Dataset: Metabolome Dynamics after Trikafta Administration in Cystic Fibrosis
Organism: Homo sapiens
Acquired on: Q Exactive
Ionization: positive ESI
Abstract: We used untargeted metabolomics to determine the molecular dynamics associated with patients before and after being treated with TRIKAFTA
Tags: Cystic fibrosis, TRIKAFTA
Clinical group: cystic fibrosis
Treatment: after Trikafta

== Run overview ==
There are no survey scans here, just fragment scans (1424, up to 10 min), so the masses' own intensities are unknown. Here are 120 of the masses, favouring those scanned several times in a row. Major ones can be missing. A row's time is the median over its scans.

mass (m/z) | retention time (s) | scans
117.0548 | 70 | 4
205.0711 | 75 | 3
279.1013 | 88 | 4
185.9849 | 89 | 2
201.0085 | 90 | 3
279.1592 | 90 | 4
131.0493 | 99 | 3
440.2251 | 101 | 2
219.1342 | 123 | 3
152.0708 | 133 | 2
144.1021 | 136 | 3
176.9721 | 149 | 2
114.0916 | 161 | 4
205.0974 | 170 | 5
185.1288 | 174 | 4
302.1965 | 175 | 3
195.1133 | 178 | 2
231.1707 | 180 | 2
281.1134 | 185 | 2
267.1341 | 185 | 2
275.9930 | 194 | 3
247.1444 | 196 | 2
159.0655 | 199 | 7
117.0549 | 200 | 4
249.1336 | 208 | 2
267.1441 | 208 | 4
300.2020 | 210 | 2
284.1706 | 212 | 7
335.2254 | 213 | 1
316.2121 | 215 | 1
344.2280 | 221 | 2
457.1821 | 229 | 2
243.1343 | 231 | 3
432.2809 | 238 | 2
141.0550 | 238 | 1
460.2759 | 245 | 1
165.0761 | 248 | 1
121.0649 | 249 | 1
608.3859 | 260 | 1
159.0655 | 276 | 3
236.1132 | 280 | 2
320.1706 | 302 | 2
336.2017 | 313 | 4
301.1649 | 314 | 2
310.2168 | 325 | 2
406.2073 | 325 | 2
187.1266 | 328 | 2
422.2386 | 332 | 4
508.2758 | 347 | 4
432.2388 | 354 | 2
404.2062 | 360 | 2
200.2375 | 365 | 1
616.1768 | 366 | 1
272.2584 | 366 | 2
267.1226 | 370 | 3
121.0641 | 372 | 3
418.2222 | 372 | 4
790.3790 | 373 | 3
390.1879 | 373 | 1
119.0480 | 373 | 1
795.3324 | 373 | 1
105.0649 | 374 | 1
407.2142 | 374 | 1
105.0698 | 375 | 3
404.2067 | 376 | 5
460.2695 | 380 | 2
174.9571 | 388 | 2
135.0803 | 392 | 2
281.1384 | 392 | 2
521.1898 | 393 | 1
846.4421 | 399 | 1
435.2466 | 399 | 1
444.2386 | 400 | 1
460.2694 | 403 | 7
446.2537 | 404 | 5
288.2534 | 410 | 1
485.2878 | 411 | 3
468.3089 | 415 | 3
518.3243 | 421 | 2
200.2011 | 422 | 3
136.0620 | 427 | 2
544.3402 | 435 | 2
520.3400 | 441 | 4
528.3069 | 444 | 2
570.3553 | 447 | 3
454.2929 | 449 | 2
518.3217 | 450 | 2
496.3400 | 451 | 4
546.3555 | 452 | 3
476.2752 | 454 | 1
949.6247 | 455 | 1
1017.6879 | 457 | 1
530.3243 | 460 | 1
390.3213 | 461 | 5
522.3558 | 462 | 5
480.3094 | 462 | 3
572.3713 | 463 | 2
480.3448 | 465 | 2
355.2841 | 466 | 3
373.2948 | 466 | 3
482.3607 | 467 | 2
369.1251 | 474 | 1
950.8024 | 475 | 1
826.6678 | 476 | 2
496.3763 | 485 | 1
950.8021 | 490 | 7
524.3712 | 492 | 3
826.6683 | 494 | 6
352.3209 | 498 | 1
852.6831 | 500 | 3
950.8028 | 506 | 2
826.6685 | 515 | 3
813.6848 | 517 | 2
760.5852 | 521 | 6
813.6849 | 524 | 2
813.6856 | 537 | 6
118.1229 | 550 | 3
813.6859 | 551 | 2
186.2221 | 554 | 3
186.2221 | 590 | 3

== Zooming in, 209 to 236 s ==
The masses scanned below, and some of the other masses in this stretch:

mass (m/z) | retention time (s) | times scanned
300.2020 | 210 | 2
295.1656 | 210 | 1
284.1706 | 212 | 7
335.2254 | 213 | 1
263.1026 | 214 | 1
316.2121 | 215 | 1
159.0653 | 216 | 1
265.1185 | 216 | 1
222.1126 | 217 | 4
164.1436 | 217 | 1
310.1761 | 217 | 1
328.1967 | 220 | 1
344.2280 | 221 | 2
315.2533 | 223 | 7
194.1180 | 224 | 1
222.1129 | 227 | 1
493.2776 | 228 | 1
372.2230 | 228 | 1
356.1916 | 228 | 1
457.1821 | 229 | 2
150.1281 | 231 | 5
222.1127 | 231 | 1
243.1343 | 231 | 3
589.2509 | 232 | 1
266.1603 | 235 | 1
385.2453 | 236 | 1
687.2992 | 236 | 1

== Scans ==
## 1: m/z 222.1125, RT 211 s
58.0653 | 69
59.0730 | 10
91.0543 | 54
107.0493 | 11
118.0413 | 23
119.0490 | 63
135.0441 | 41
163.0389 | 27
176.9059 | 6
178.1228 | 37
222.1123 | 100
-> Ion formula C12H16NO3+; adduct and structure open.
Annotated peaks: 58.0653 C3H8N+ loss of C9H8O3; 91.0543 C7H7+ loss of C5H9NO3; 107.0493 C7H7O+ loss of C5H9NO2; 118.0413 C8H6O+•; 119.0490 C8H7O+ loss of C4H9NO2; 135.0441 C8H7O2+ loss of C4H9NO; 163.0389 C9H7O3+ loss of C3H9N; 178.1228 C11H16NO+ loss of CO2; 222.1123 C12H16NO3+ (precursor)

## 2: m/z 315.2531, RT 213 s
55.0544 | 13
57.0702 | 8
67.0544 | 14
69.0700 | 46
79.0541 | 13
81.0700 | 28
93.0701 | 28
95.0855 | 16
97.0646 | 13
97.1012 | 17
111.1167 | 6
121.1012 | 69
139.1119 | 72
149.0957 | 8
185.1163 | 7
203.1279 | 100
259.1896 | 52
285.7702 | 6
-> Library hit: Dibutyl sebacate; C18H34O4; [M+H]+; CCCCOC(=O)CCCCCCCCC(=O)OCCCC.
Annotated peaks: 55.0544 C4H7+; 57.0702 C4H9+ (*CCCC); 67.0544 C5H7+; 69.0700 C5H9+; 79.0541 C6H7+; 81.0700 C6H9+; 93.0701 C7H9+; 95.0855 C7H11+; 97.0646 C6H9O+; 97.1012 C7H13+; 111.1167 C8H15+; 121.1012 C9H13+; 139.1119 C9H15O+ loss of C9H20O3; 149.0957 C10H13O+; 185.1163 C10H17O3+ loss of C8H18O; 203.1279 C10H19O4+ loss of C8H16; 259.1896 C14H27O4+ (*OC(=O)CCCCCCCCC(=O)OCCCC)

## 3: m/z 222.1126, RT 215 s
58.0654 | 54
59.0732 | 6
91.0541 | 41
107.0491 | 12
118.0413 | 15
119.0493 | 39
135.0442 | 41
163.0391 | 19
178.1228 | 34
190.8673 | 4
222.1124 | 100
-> Ion formula C12H16NO3+; adduct and structure open.
Annotated peaks: 58.0654 C3H8N+ loss of C9H8O3; 91.0541 C7H7+ loss of C5H9NO3; 107.0491 C7H7O+ loss of C5H9NO2; 118.0413 C8H6O+•; 119.0493 C8H7O+ loss of C4H9NO2; 135.0442 C8H7O2+ loss of C4H9NO; 163.0391 C9H7O3+ loss of C3H9N; 178.1228 C11H16NO+ loss of CO2; 222.1124 C12H16NO3+ (precursor)

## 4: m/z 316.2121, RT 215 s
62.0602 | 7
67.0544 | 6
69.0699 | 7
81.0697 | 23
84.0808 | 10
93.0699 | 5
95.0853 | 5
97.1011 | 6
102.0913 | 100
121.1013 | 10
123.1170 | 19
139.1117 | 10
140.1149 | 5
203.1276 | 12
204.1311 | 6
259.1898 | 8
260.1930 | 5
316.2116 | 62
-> Ion C16H30NO5+, likely [M+H]+ of C16H29NO5; structure open.
Annotated peaks: 62.0602 C2H8NO+; 67.0544 C5H7+; 69.0699 C5H9+; 81.0697 C6H9+; 84.0808 C5H10N+; 93.0699 C7H9+; 95.0853 C7H11+; 97.1011 C7H13+; 102.0913 C5H12NO+; 121.1013 C9H13+ loss of C7H17NO5; 123.1170 C9H15+ loss of C7H15NO5; 139.1117 C9H15O+ loss of C7H15NO4; 203.1276 C10H19O4+ loss of C6H11NO; 259.1898 C14H27O4+ loss of C2H3NO; 316.2116 C16H30NO5+ (precursor)

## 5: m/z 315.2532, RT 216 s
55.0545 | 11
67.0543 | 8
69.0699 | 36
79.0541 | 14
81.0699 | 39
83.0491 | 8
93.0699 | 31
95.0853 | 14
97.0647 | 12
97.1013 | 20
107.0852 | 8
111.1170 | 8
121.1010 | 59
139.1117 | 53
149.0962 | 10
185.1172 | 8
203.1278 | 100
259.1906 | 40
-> Level 2: Dibutyl sebacate | C18H34O4 | [M+H]+ | CCCCOC(=O)CCCCCCCCC(=O)OCCCC.
Annotated peaks: 55.0545 C4H7+; 67.0543 C5H7+; 69.0699 C5H9+; 79.0541 C6H7+; 81.0699 C6H9+; 83.0491 C5H7O+; 93.0699 C7H9+; 95.0853 C7H11+; 97.0647 C6H9O+; 97.1013 C7H13+; 107.0852 C8H11+; 111.1170 C8H15+; 121.1010 C9H13+; 139.1117 C9H15O+ loss of C9H20O3; 149.0962 C10H13O+; 185.1172 C10H17O3+ loss of C8H18O; 203.1278 C10H19O4+ loss of C8H16; 259.1906 C14H27O4+ (*OC(=O)CCCCCCCCC(=O)OCCCC)

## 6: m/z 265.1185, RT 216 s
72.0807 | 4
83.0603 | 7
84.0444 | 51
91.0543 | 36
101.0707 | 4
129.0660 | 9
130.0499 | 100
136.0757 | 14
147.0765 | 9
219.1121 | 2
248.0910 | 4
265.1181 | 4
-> Putatively Phenylacetylglutamine (C13H16N2O4, [M+H]+): NC(=O)CCC(NC(=O)Cc1ccccc1)C(=O)O. Class: Organic acids and derivatives / Carboxylic acids and derivatives.
Annotated peaks: 83.0603 C4H7N2+ loss of C9H10O4; 84.0444 C4H6NO+ loss of C9H11NO3; 91.0543 C7H7+ benzyl/tropylium; 101.0707 C4H9N2O+ loss of C9H8O3; 129.0660 C5H9N2O2+ loss of C8H8O2; 130.0499 C5H8NO3+ (*C(CCC(N)=O)C(=O)O); 136.0757 C8H10NO+ (*NC(=O)Cc1ccccc1); 147.0765 C5H11N2O3+ (*NC(CCC(N)=O)C(=O)O); 219.1121 C12H15N2O2+ loss of CH2O2; 248.0910 C13H14NO4+ loss of NH3; 265.1181 C13H17N2O4+ (precursor)

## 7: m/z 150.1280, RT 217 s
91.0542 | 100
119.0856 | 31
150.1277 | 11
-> Ion formula C10H16N+; adduct and structure open. Class: Benzene and substituted derivatives.
Annotated peaks: 91.0542 C7H7+ loss of C3H9N; 119.0856 C9H11+ loss of CH5N; 150.1277 C10H16N+ (precursor)

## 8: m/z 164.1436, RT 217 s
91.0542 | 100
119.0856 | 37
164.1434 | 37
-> Ion formula C11H18N+; adduct and structure open. Class: Benzene and substituted derivatives.
Annotated peaks: 91.0542 C7H7+ loss of C4H11N; 119.0856 C9H11+ loss of C2H7N; 164.1434 C11H18N+ (precursor)

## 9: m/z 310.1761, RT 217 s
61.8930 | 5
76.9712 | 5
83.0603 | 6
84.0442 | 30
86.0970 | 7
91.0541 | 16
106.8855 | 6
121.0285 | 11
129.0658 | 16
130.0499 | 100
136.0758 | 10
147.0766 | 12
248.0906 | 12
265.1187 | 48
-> Ion C15H24N3O4+, likely [M+NH4]+ of C15H20N2O4; structure open. Class: Carboxylic acids and derivatives.
Structure candidates for C15H20N2O4 [M+NH4]+, most likely first: Phenyl-butyryl-glutamine, NC(=O)CCC(NC(=O)CCCc1ccccc1)C(=O)O, p=0.14; other, p=0.86
Annotated peaks: 83.0603 C4H7N2+; 84.0442 C4H6NO+; 86.0970 C5H12N+; 91.0541 C7H7+; 121.0285 C7H5O2+ loss of C8H19N3O2; 129.0658 C5H9N2O2+ loss of C10H15NO2; 130.0499 C5H8NO3+ loss of C10H16N2O; 136.0758 C8H10NO+ loss of C7H14N2O3; 147.0766 C5H11N2O3+ loss of C10H13NO; 265.1187 C13H17N2O4+ loss of C2H7N

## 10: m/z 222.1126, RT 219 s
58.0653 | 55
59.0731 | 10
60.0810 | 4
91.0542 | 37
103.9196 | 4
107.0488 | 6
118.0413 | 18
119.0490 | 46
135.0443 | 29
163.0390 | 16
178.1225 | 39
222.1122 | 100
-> Ion formula C12H16NO3+; adduct and structure open.
Annotated peaks: 58.0653 C3H8N+ loss of C9H8O3; 60.0810 C3H10N+ loss of C9H6O3; 91.0542 C7H7+ loss of C5H9NO3; 107.0488 C7H7O+ loss of C5H9NO2; 118.0413 C8H6O+•; 119.0490 C8H7O+ loss of C4H9NO2; 135.0443 C8H7O2+ loss of C4H9NO; 163.0390 C9H7O3+ loss of C3H9N; 178.1225 C11H16NO+ loss of CO2; 222.1122 C12H16NO3+ (precursor)

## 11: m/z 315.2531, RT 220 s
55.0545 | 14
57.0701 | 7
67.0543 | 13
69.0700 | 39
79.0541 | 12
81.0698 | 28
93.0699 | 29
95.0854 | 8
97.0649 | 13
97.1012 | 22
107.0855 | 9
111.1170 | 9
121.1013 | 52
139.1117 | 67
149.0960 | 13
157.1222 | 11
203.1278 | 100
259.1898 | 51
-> C18H34O4, seen as [M+H]+. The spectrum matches Dibutyl sebacate, CCCCOC(=O)CCCCCCCCC(=O)OCCCC (MSI level 2). A positional isomer or stereoisomer could give the same spectrum.
Annotated peaks: 55.0545 C4H7+; 57.0701 C4H9+ (*CCCC); 67.0543 C5H7+; 69.0700 C5H9+; 79.0541 C6H7+; 81.0698 C6H9+; 93.0699 C7H9+; 95.0854 C7H11+; 97.0649 C6H9O+; 97.1012 C7H13+; 107.0855 C8H11+; 111.1170 C8H15+; 121.1013 C9H13+; 139.1117 C9H15O+ loss of C9H20O3; 149.0960 C10H13O+; 157.1222 C9H17O2+ (*CCCCC(=O)OCCCC); 203.1278 C10H19O4+ loss of C8H16; 259.1898 C14H27O4+ (*OC(=O)CCCCCCCCC(=O)OCCCC)

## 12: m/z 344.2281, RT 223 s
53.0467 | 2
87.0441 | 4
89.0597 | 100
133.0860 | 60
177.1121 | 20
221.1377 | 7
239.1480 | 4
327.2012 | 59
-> Best structure, with high confidence: heptaethylene glycol, OCCOCCOCCOCCOCCOCCOCCO (C14H30O8, [M+NH4]+). Class: Organooxygen compounds.
Structure candidates for C14H30O8 [M+NH4]+, most likely first: heptaethylene glycol, OCCOCCOCCOCCOCCOCCOCCO, p=0.96; other, p=0.04
Annotated peaks: 87.0441 C4H7O2+; 89.0597 C4H9O2+ (*CCOCCO); 133.0860 C6H13O3+ (*CCOCCOCCO); 177.1121 C8H17O4+ (*CCOCCOCCOCCO); 239.1480 C10H23O6+ (*OCCOCCOCCOCCOCCO); 327.2012 C14H31O8+ loss of NH3

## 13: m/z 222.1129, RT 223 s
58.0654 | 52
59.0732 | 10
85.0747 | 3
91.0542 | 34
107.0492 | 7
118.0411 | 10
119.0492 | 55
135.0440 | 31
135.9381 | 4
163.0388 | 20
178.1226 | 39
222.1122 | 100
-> Ion formula C12H16NO3+; adduct and structure open.
Annotated peaks: 58.0654 C3H8N+ loss of C9H8O3; 91.0542 C7H7+ loss of C5H9NO3; 107.0492 C7H7O+ loss of C5H9NO2; 118.0411 C8H6O+•; 119.0492 C8H7O+ loss of C4H9NO2; 135.0440 C8H7O2+ loss of C4H9NO; 163.0388 C9H7O3+ loss of C3H9N; 178.1226 C11H16NO+ loss of CO2; 222.1122 C12H16NO3+ (precursor)

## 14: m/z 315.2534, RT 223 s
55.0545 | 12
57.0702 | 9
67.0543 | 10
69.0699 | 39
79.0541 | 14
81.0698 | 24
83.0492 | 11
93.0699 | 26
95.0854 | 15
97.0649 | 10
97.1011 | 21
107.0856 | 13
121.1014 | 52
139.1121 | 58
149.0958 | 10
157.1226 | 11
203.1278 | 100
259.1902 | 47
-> Neutral formula C18H34O4 ([M+H]+); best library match Dibutyl sebacate, SMILES CCCCOC(=O)CCCCCCCCC(=O)OCCCC.
Annotated peaks: 55.0545 C4H7+; 57.0702 C4H9+ (*CCCC); 67.0543 C5H7+; 69.0699 C5H9+; 79.0541 C6H7+; 81.0698 C6H9+; 83.0492 C5H7O+; 93.0699 C7H9+; 95.0854 C7H11+; 97.0649 C6H9O+; 97.1011 C7H13+; 107.0856 C8H11+; 121.1014 C9H13+; 139.1121 C9H15O+ loss of C9H20O3; 149.0958 C10H13O+; 157.1226 C9H17O2+ (*CCCCC(=O)OCCCC); 203.1278 C10H19O4+ loss of C8H16; 259.1902 C14H27O4+ (*OC(=O)CCCCCCCCC(=O)OCCCC)

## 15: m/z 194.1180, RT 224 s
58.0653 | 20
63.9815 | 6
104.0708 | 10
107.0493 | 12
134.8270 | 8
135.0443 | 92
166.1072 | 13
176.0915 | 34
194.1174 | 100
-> Tentatively (4-carboxyphenyl)methyl-trimethylazanium, C[N+](C)(C)Cc1ccc(C(=O)O)cc1 (C11H16NO2, [M]+).
Structure candidates for C11H16NO2 [M]+, most likely first: (4-carboxyphenyl)methyl-trimethylazanium, C[N+](C)(C)Cc1ccc(C(=O)O)cc1, p=0.54; (3-carboxyphenyl)methyl-trimethylazanium, C[N+](C)(C)Cc1cccc(C(=O)O)c1, p=0.06; other, p=0.40
Annotated peaks: 58.0653 C3H8N+ loss of C8H8O2; 104.0708 C4H10NO2+ loss of C7H6; 107.0493 C7H7O+ loss of C4H9NO; 135.0443 C8H7O2+ loss of C3H9N; 194.1174 C11H16NO2+ (precursor)

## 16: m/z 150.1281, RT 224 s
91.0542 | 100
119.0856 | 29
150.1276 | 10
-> Ion formula C10H16N+; adduct and structure open. Class: Benzene and substituted derivatives.
Annotated peaks: 91.0542 C7H7+ loss of C3H9N; 119.0856 C9H11+ loss of CH5N; 150.1276 C10H16N+ (precursor)

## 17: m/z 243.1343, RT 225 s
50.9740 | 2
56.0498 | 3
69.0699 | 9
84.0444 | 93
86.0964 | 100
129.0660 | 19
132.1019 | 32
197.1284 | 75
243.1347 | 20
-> Ion C11H19N2O4+, likely [M+H]+ of C11H18N2O4; structure open.
Structure candidates for C11H18N2O4 [M+H]+, most likely first: 3-(5-butan-2-yl-3,6-dioxopiperazin-2-yl)propanoic acid, CCC(C)C1NC(=O)C(CCC(=O)O)NC1=O, p=0.04; PyroglutamylIsoleucine, CCC(C)C(NC(=O)C1CCC(=O)N1)C(=O)O, p=0.04; Pyroglutamylleucine, CC(C)CC(NC(=O)C1CCC(=O)N1)C(=O)O, p=0.04; other, p=0.88
Annotated peaks: 69.0699 C5H9+ loss of C6H10N2O4; 84.0444 C4H6NO+ loss of C7H13NO3; 86.0964 C5H12N+ loss of C6H7NO4; 129.0660 C5H9N2O2+ loss of C6H10O2; 132.1019 C6H14NO2+ loss of C5H5NO2; 197.1284 C10H17N2O2+ loss of CH2O2; 243.1347 C11H19N2O4+ (precursor)

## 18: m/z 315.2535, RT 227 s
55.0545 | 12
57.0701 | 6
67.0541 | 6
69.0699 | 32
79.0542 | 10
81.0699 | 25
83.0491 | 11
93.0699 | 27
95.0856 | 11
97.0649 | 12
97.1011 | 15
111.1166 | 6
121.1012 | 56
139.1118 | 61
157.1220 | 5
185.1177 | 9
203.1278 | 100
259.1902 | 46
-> Dibutyl sebacate, C18H34O4, [M+H]+, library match (level 2). SMILES CCCCOC(=O)CCCCCCCCC(=O)OCCCC.
Annotated peaks: 55.0545 C4H7+; 57.0701 C4H9+ (*CCCC); 67.0541 C5H7+; 69.0699 C5H9+; 79.0542 C6H7+; 81.0699 C6H9+; 83.0491 C5H7O+; 93.0699 C7H9+; 95.0856 C7H11+; 97.0649 C6H9O+; 97.1011 C7H13+; 111.1166 C8H15+; 121.1012 C9H13+; 139.1118 C9H15O+ loss of C9H20O3; 157.1220 C9H17O2+ (*CCCCC(=O)OCCCC); 185.1177 C10H17O3+ loss of C8H18O; 203.1278 C10H19O4+ loss of C8H16; 259.1902 C14H27O4+ (*OC(=O)CCCCCCCCC(=O)OCCCC)

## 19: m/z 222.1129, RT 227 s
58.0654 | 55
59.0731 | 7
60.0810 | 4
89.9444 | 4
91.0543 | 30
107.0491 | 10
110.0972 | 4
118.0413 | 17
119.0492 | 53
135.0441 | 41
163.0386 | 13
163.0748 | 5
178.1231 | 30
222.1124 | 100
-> Ion formula C12H16NO3+; adduct and structure open.
Annotated peaks: 58.0654 C3H8N+ loss of C9H8O3; 60.0810 C3H10N+ loss of C9H6O3; 91.0543 C7H7+ loss of C5H9NO3; 107.0491 C7H7O+ loss of C5H9NO2; 110.0972 C7H12N+ loss of C5H4O3; 118.0413 C8H6O+•; 119.0492 C8H7O+ loss of C4H9NO2; 135.0441 C8H7O2+ loss of C4H9NO; 163.0386 C9H7O3+ loss of C3H9N; 163.0748 C10H11O2+ loss of C2H5NO; 178.1231 C11H16NO+ loss of CO2; 222.1124 C12H16NO3+ (precursor)

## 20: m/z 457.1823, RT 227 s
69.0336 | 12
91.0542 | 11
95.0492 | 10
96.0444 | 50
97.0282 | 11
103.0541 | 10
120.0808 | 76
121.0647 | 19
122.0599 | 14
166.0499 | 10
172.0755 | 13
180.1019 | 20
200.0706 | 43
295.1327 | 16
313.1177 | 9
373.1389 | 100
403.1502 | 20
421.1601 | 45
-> Ion C20H29N2O10+, likely [M+H]+ of C20H28N2O10; structure open. Class: Carboxylic acids and derivatives.
Structure candidates for C20H28N2O10 [M+H]+, most likely first: COC(=O)C(Cc1ccccc1)NC(=O)C(CC(=O)O)NCC(=O)C(O)C(O)C(O)CO (in silico), p=0.18; COC(=O)C(Cc1ccccc1)NC(=O)C(N)CC(=O)OC(C=O)C(O)C(O)C(O)CO, p=0.03; other, p=0.79
Annotated peaks: 69.0336 C4H5O+; 91.0542 C7H7+; 95.0492 C6H7O+; 96.0444 C5H6NO+; 97.0282 C5H5O2+; 103.0541 C8H7+; 120.0808 C8H10N+; 121.0647 C8H9O+; 122.0599 C7H8NO+; 166.0499 C8H8NO3+; 172.0755 C11H10NO+; 180.1019 C10H14NO2+; 200.0706 C12H10NO2+; 295.1327 C19H19O3+; 313.1177 C17H17N2O4+; 373.1389 C19H21N2O6+; 403.1502 C20H23N2O7+ loss of 3 H2O; 421.1601 C20H25N2O8+ loss of 2 H2O

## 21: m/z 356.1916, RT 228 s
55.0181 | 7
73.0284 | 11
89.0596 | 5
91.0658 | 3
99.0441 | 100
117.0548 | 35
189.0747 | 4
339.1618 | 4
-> Tentatively O=C(O)CCOCCOCCOCCOCCOCCC(=O)O (C14H26O9, [M+NH4]+). Class: Carboxylic acids and derivatives.
Structure candidates for C14H26O9 [M+NH4]+, most likely first: O=C(O)CCOCCOCCOCCOCCOCCC(=O)O, p=0.52; other, p=0.48
Annotated peaks: 55.0181 C3H3O+; 73.0284 C3H5O2+; 89.0596 C4H9O2+; 99.0441 C5H7O2+; 117.0548 C5H9O3+

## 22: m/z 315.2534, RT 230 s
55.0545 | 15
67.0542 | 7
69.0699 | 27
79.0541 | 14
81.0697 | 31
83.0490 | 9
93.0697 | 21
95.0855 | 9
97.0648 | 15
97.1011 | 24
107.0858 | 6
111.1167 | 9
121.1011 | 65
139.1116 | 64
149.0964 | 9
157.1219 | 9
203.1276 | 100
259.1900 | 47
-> Putatively Dibutyl sebacate (C18H34O4, [M+H]+): CCCCOC(=O)CCCCCCCCC(=O)OCCCC. Belongs to Lipids and lipid-like molecules > Fatty Acyls.
Annotated peaks: 55.0545 C4H7+; 67.0542 C5H7+; 69.0699 C5H9+; 79.0541 C6H7+; 81.0697 C6H9+; 83.0490 C5H7O+; 93.0697 C7H9+; 95.0855 C7H11+; 97.0648 C6H9O+; 97.1011 C7H13+; 107.0858 C8H11+; 111.1167 C8H15+; 121.1011 C9H13+; 139.1116 C9H15O+ loss of C9H20O3; 149.0964 C10H13O+; 157.1219 C9H17O2+ (*CCCCC(=O)OCCCC); 203.1276 C10H19O4+ loss of C8H16; 259.1900 C14H27O4+ (*OC(=O)CCCCCCCCC(=O)OCCCC)

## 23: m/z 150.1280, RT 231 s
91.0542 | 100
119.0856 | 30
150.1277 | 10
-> Ion formula C10H16N+; adduct and structure open. Class: Benzene and substituted derivatives.
Annotated peaks: 91.0542 C7H7+ loss of C3H9N; 119.0856 C9H11+ loss of CH5N; 150.1277 C10H16N+ (precursor)

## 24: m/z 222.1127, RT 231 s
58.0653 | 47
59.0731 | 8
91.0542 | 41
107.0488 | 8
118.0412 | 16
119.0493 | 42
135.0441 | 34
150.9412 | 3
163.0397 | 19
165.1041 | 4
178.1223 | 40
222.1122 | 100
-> Ion formula C12H16NO3+; adduct and structure open.
Annotated peaks: 58.0653 C3H8N+ loss of C9H8O3; 91.0542 C7H7+ loss of C5H9NO3; 107.0488 C7H7O+ loss of C5H9NO2; 118.0412 C8H6O+•; 119.0493 C8H7O+ loss of C4H9NO2; 135.0441 C8H7O2+ loss of C4H9NO; 163.0397 C9H7O3+ loss of C3H9N; 178.1223 C11H16NO+ loss of CO2; 222.1122 C12H16NO3+ (precursor)

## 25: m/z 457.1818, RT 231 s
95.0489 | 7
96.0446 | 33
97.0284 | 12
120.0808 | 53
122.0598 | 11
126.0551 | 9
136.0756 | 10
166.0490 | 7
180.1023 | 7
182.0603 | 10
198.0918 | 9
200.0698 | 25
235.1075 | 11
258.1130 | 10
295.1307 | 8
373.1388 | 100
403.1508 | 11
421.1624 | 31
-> Ion C20H29N2O10+, likely [M+H]+ of C20H28N2O10; structure open.
Structure candidates for C20H28N2O10 [M+H]+, most likely first: COC(=O)C(Cc1ccccc1)NC(=O)C(CC(=O)O)NCC(=O)C(O)C(O)C(O)CO (in silico), p=0.18; COC(=O)C(Cc1ccccc1)NC(=O)C(N)CC(=O)OC(C=O)C(O)C(O)C(O)CO, p=0.03; other, p=0.79
Annotated peaks: 95.0489 C6H7O+; 96.0446 C5H6NO+; 97.0284 C5H5O2+; 120.0808 C8H10N+; 122.0598 C7H8NO+; 126.0551 C6H8NO2+; 136.0756 C8H10NO+; 166.0490 C8H8NO3+; 180.1023 C10H14NO2+; 182.0603 C12H8NO+; 198.0918 C13H12NO+; 200.0698 C12H10NO2+; 235.1075 C12H15N2O3+; 258.1130 C15H16NO3+ loss of C5H13NO7; 373.1388 C19H21N2O6+; 403.1508 C20H23N2O7+ loss of 3 H2O

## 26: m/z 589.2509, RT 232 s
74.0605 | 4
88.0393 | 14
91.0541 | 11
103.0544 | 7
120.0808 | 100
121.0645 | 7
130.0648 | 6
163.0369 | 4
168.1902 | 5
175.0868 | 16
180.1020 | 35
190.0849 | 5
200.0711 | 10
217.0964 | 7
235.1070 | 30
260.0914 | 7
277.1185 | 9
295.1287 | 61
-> Ion formula C28H37N4O10+; adduct and structure open. Class: Carboxylic acids and derivatives.
Annotated peaks: 74.0605 C3H8NO+; 88.0393 C3H6NO2+; 91.0541 C7H7+; 103.0544 C8H7+; 120.0808 C8H10N+; 121.0645 C8H9O+; 130.0648 C9H8N+; 175.0868 C10H11N2O+; 180.1020 C10H14NO2+; 200.0711 C12H10NO2+; 217.0964 C12H13N2O2+; 235.1070 C12H15N2O3+; 260.0914 C14H14NO4+; 277.1185 C14H17N2O4+; 295.1287 C14H19N2O5+

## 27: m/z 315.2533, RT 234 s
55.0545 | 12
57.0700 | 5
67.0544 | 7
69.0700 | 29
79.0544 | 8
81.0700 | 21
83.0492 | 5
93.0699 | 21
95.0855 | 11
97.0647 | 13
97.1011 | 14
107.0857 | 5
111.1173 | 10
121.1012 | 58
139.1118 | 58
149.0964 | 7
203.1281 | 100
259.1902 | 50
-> Putatively Dibutyl sebacate (C18H34O4, [M+H]+): CCCCOC(=O)CCCCCCCCC(=O)OCCCC.
Annotated peaks: 55.0545 C4H7+; 57.0700 C4H9+ (*CCCC); 67.0544 C5H7+; 69.0700 C5H9+; 79.0544 C6H7+; 81.0700 C6H9+; 83.0492 C5H7O+; 93.0699 C7H9+; 95.0855 C7H11+; 97.0647 C6H9O+; 97.1011 C7H13+; 107.0857 C8H11+; 111.1173 C8H15+; 121.1012 C9H13+; 139.1118 C9H15O+ loss of C9H20O3; 149.0964 C10H13O+; 203.1281 C10H19O4+ loss of C8H16; 259.1902 C14H27O4+ (*OC(=O)CCCCCCCCC(=O)OCCCC)

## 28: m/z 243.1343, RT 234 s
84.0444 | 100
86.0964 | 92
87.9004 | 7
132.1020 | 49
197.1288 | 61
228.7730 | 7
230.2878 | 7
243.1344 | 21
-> Ion formula C11H19N2O4+; adduct and structure open. Class: Carboxylic acids and derivatives.
Annotated peaks: 84.0444 C4H6NO+ loss of C7H13NO3; 86.0964 C5H12N+ loss of C6H7NO4; 132.1020 C6H14NO2+ loss of C5H5NO2; 197.1288 C10H17N2O2+ loss of CH2O2; 243.1344 C11H19N2O4+ (precursor)

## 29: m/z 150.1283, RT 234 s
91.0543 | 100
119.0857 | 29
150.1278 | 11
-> Ion formula C10H16N+; adduct and structure open. Class: Benzene and substituted derivatives.
Annotated peaks: 91.0543 C7H7+ loss of C3H9N; 119.0857 C9H11+ loss of CH5N; 150.1278 C10H16N+ (precursor)

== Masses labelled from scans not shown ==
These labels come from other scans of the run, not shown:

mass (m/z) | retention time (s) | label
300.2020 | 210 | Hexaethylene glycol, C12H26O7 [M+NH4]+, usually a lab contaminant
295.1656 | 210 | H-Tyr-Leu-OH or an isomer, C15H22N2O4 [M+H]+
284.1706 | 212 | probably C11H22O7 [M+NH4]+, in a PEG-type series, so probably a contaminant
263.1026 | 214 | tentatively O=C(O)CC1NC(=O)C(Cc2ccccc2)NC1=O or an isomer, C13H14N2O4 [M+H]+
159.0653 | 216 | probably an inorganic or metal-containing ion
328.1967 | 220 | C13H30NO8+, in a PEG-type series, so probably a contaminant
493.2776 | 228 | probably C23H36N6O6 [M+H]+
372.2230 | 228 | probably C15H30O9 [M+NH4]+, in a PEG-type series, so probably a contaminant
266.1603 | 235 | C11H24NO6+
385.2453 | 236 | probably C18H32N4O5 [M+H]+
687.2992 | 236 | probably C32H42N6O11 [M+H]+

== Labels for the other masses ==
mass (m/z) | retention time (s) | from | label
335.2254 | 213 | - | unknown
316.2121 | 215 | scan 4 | probably C16H29NO5 [M+H]+
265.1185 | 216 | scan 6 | putatively Phenylacetylglutamine, C13H16N2O4 [M+H]+
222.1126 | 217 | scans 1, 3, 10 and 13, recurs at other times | C12H16NO3+ (perhaps background, or a peak's tail)
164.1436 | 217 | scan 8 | C11H18N+
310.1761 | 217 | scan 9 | probably C15H20N2O4 [M+NH4]+
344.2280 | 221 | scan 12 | heptaethylene glycol, C14H30O8 [M+NH4]+, usually a lab contaminant
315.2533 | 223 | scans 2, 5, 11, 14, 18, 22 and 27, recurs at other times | putatively Dibutyl sebacate, C18H34O4 [M+H]+, usually a lab contaminant (perhaps background, or a peak's tail)
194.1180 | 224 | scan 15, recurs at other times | tentatively (4-carboxyphenyl)methyl-trimethylazanium, C11H16NO2 [M]+, usually a lab contaminant (perhaps background, or a peak's tail)
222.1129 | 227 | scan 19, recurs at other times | C12H16NO3+ (perhaps background, or a peak's tail)
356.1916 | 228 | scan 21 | tentatively O=C(O)CCOCCOCCOCCOCCOCCC(=O)O, C14H26O9 [M+NH4]+, usually a lab contaminant
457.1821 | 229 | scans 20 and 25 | probably C20H28N2O10 [M+H]+
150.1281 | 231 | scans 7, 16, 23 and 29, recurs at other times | C10H16N+ (perhaps background, or a peak's tail)
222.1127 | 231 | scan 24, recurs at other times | C12H16NO3+ (perhaps background, or a peak's tail)
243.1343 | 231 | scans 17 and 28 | probably C11H18N2O4 [M+H]+
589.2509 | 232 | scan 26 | C28H37N4O10+